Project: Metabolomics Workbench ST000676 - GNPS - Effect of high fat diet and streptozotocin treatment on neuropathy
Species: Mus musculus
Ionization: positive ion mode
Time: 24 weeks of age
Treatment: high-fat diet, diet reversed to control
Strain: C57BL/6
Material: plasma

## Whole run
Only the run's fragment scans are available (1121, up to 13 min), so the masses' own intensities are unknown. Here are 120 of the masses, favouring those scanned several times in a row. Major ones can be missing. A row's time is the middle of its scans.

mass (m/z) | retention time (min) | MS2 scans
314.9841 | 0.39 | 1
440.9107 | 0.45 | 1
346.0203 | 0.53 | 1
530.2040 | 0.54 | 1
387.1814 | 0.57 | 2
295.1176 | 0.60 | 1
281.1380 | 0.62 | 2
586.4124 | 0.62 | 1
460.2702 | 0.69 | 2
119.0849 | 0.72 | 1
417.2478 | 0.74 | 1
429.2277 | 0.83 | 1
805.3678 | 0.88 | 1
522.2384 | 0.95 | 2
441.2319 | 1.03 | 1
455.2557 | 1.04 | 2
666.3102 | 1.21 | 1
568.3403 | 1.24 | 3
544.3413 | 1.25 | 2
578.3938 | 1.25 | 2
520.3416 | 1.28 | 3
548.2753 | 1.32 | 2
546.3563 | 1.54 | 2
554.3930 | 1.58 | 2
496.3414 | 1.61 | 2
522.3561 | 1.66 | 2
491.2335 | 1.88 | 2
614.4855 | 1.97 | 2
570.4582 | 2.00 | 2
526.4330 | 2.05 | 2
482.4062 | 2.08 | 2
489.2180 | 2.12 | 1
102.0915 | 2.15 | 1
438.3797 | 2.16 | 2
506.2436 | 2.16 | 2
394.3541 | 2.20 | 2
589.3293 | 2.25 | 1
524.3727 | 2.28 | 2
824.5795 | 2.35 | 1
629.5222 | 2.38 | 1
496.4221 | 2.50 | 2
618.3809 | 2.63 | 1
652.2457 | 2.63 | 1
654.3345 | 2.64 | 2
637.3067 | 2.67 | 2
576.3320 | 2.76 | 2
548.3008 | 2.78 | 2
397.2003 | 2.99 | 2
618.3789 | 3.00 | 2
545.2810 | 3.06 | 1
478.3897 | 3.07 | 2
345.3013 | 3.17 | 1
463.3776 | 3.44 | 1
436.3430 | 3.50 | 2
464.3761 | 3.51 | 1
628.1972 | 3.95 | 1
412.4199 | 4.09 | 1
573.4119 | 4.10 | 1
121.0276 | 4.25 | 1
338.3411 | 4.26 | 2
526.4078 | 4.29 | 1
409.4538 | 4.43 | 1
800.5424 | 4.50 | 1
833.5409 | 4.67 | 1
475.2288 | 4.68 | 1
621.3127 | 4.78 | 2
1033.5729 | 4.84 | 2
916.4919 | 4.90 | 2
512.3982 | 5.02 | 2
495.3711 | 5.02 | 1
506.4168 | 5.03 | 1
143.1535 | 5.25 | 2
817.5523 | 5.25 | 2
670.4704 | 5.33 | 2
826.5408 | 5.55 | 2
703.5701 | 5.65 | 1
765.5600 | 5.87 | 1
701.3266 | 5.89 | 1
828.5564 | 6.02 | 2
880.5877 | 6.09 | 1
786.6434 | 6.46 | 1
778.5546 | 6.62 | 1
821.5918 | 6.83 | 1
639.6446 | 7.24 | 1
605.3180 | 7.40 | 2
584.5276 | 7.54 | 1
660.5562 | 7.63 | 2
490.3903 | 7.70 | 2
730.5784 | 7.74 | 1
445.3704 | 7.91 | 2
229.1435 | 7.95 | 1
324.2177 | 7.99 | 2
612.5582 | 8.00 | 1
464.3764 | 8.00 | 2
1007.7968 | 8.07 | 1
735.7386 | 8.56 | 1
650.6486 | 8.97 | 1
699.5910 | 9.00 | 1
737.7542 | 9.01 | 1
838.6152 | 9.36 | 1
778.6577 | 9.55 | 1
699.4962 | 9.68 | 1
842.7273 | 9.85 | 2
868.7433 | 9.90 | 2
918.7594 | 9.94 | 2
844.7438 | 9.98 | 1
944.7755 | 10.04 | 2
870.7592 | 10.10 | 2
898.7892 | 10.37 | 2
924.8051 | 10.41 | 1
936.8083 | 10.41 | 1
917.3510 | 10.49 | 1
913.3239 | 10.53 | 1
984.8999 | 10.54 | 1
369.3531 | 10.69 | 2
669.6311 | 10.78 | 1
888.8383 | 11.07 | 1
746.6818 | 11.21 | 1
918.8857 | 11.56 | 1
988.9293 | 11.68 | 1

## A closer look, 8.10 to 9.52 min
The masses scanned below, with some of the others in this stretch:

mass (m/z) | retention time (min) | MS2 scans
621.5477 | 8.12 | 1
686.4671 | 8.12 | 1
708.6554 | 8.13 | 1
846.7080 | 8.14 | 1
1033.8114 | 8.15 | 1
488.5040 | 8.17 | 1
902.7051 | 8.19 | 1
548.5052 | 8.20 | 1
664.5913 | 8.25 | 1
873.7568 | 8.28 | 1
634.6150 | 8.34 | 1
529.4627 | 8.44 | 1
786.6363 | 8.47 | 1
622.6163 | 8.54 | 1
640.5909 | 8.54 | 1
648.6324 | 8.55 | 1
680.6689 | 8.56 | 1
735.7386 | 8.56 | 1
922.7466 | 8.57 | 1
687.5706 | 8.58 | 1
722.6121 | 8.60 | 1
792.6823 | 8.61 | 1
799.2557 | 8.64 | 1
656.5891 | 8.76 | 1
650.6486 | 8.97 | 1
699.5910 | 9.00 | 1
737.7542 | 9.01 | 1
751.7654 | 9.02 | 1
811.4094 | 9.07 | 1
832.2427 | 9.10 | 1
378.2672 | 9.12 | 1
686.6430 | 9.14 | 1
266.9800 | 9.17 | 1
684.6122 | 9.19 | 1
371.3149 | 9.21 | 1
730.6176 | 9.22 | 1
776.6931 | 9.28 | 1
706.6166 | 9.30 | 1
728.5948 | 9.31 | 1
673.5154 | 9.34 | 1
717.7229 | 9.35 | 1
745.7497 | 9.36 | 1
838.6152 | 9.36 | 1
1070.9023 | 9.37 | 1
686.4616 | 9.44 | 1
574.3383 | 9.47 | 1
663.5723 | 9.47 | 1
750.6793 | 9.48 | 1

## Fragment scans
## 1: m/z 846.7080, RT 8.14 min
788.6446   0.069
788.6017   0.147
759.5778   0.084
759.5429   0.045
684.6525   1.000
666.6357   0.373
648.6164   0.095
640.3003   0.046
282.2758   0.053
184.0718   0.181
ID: C48H96NO10+; most likely C48H95NO10 as [M+H]+. No structure assigned.
Peaks:
  684.6525 C42H86NO5+
  666.6357 C42H84NO4+

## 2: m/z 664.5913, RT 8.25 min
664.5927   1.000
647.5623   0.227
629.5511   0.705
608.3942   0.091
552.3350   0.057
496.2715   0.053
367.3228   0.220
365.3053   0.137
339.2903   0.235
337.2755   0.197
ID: Formula only (level 4): ion C41H78NO5+; adduct uncertain.
Peaks:
  664.5927 precursor
  647.5623 C41H75O5+
  629.5511 C41H73O4+
  367.3228 C23H43O3+
  365.3053 C23H41O3+
  339.2903 C21H39O3+

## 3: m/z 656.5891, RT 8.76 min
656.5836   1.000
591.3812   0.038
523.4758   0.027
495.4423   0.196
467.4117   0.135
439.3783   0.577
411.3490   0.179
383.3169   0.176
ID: Tentative composition C39H78NO6+.
Peaks:
  656.5836 precursor
  495.4423 C31H59O4+
  467.4117 C29H55O4+
  439.3783 C27H51O4+
  411.3490 C25H47O4+
  383.3169 C23H43O4+

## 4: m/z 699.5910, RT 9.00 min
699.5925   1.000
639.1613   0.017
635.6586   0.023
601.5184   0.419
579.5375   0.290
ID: Tentative composition C43H80NaO5+.
Peaks:
  699.5925 precursor
  579.5375 C37H71O4+

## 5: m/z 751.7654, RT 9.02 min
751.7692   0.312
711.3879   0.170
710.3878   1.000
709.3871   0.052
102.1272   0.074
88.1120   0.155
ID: Low-mass fragments fit 102.1272 C6H16N+, 88.1120 C5H14N+.

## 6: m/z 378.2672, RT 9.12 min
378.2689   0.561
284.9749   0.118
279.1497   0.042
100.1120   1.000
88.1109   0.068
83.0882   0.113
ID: Tentative formulas, best first: C22H36NO4+, score 0.26; C19H40NO4S+, score 0.09. Low-mass fragments fit 100.1120 C6H14N+, 88.1109 C5H14N+.

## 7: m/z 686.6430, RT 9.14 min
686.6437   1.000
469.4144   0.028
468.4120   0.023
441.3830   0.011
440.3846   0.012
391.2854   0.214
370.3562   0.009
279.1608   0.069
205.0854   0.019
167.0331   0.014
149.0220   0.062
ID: The ion is C43H85NNaO3+. Another ion of the same compound would help confirm this.

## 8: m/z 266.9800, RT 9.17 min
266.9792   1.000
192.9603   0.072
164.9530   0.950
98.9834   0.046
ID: Likely inorganic or metal-containing ion.

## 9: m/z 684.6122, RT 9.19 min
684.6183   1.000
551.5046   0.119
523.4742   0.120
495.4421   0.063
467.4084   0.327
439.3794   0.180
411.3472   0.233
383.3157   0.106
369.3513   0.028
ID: Tentative: TG 38:0 (C41H78O6, [M+NH4]+).
Peaks:
  684.6183 precursor
  551.5046 C35H67O4+
  523.4742 C33H63O4+
  495.4421 C31H59O4+
  467.4084 C29H55O4+
  439.3794 C27H51O4+
  411.3472 C25H47O4+
  383.3157 C23H43O4+

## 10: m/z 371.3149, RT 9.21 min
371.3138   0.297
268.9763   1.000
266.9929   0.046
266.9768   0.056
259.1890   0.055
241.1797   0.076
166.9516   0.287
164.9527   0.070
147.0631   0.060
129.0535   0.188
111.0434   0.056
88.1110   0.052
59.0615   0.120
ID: Tentative composition C22H43O4+. The call may need more than this one scan.

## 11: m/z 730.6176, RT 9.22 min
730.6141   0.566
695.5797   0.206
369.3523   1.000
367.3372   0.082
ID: Likely the lipid CE 22:6;O (C49H76O3, [M+NH4]+).
Peaks:
  730.6141 precursor
  695.5797 C49H75O2+
  369.3523 C27H45+
  367.3372 C27H43+

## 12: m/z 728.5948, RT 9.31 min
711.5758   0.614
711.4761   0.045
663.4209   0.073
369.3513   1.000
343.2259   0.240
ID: The ion is C47H79NNaO3+. Another ion of the same compound would help confirm this.
Peaks:
  369.3513 C27H45+

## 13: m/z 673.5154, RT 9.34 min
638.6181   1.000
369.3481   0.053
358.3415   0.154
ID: Likely inorganic or metal-containing ion. A better scan would help confirm this.

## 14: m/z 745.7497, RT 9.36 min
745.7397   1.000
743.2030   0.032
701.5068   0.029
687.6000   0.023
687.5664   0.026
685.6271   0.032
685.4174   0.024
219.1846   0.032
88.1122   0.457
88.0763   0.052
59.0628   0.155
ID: Low-mass fragments fit 88.1122 C5H14N+, 88.0763 C4H10NO+.

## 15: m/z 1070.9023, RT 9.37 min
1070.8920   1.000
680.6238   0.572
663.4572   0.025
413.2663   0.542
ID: Tentative composition C66H120NO9+. Another ion of the same compound would help confirm this.

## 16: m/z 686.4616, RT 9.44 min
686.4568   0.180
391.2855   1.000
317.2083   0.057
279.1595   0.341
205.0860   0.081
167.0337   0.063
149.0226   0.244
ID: Tentative composition C40H64NO8+. Another ion of the same compound would help confirm this.
Peaks:
  686.4568 precursor
  391.2855 C24H39O4+
  317.2083 C20H29O3+
  279.1595 C16H23O4+
  205.0860 C12H13O3+
  167.0337 C8H7O4+
  149.0226 C8H5O3+

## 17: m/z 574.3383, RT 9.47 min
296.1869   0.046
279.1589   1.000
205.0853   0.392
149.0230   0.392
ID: Tentative formulas, best first: C32H48NO8+, score 0.21.

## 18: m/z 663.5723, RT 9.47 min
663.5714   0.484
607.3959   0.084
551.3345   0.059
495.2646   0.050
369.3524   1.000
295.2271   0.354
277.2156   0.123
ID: C45H75O3+; most likely C45H74O3 as [M+H]+. No structure assigned.
Peaks:
  663.5714 precursor
  369.3524 C27H45+
  295.2271 C18H31O3+
  277.2156 C18H29O2+
Possible structures for C45H74O3 [M+H]+ (probability):
  0.14 CCCCCc1oc(CCCCCCC(=O)OC2CCC3(C)C(=CCC4C3CCC3(C)C(C(C)CCCC(C)C)CCC43)C2)c(C)c1C
  0.86 not listed

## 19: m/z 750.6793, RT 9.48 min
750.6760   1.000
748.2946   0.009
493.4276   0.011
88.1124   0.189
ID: Tentative formulas, best first: C50H88NO3+, score 0.36. Low-mass fragments fit 88.1124 C5H14N+.

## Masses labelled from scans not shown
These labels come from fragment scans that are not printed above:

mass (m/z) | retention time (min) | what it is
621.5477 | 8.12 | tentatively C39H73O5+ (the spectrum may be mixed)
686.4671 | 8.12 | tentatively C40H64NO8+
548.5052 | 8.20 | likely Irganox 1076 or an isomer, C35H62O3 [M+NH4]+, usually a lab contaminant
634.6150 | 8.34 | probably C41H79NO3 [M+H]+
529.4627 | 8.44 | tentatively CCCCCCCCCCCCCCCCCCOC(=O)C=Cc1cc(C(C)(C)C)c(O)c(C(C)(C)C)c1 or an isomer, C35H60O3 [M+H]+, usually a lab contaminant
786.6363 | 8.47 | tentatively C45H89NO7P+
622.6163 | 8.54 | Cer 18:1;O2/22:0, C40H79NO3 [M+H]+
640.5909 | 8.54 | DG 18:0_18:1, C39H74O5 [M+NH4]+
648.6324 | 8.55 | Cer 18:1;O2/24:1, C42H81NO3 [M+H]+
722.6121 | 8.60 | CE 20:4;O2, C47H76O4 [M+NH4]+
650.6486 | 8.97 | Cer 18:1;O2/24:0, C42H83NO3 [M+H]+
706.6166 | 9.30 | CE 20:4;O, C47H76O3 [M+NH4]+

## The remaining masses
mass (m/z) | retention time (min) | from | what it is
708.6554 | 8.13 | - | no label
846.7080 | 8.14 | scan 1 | probably C48H95NO10 [M+H]+
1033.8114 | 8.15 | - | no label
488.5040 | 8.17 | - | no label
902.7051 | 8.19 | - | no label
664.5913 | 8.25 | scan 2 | C41H78NO5+
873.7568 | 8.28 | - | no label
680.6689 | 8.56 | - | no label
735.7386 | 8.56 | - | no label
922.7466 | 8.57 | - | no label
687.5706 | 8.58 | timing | probably [M+H-H2O]+ of the molecule that gives 722.6121 (CE 20:4;O2)
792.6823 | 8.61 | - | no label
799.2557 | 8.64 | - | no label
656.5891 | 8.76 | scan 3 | tentatively C39H78NO6+
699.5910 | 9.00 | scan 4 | tentatively C43H80NaO5+
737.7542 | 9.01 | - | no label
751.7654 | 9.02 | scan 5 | no label
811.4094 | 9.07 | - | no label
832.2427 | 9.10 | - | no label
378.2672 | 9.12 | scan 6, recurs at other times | no label (perhaps background, or a peak's tail)
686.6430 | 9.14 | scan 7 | probably C43H85NNaO3+
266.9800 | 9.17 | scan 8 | probably an inorganic or metal-containing ion
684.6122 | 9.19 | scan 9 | tentatively TG 38:0 or an isomer, C41H78O6 [M+NH4]+
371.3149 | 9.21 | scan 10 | tentatively C22H43O4+
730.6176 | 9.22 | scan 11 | likely CE 22:6;O, C49H76O3 [M+NH4]+
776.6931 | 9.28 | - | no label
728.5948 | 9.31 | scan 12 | probably C47H79NNaO3+
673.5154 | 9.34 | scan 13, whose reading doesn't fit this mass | no label
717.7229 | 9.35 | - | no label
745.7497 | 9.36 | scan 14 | no label
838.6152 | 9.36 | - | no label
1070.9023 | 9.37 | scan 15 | tentatively C66H120NO9+
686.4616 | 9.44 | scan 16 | tentatively C40H64NO8+
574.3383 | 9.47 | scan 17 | no label
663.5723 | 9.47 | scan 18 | probably C45H74O3 [M+H]+
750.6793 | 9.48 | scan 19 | no label

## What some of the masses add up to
- At 8.60 min, 2 masses probably come from one molecule, CE 20:4;O2 (C47H76O4): 722.6121 [M+NH4]+ and 687.5706 [M+H-H2O]+.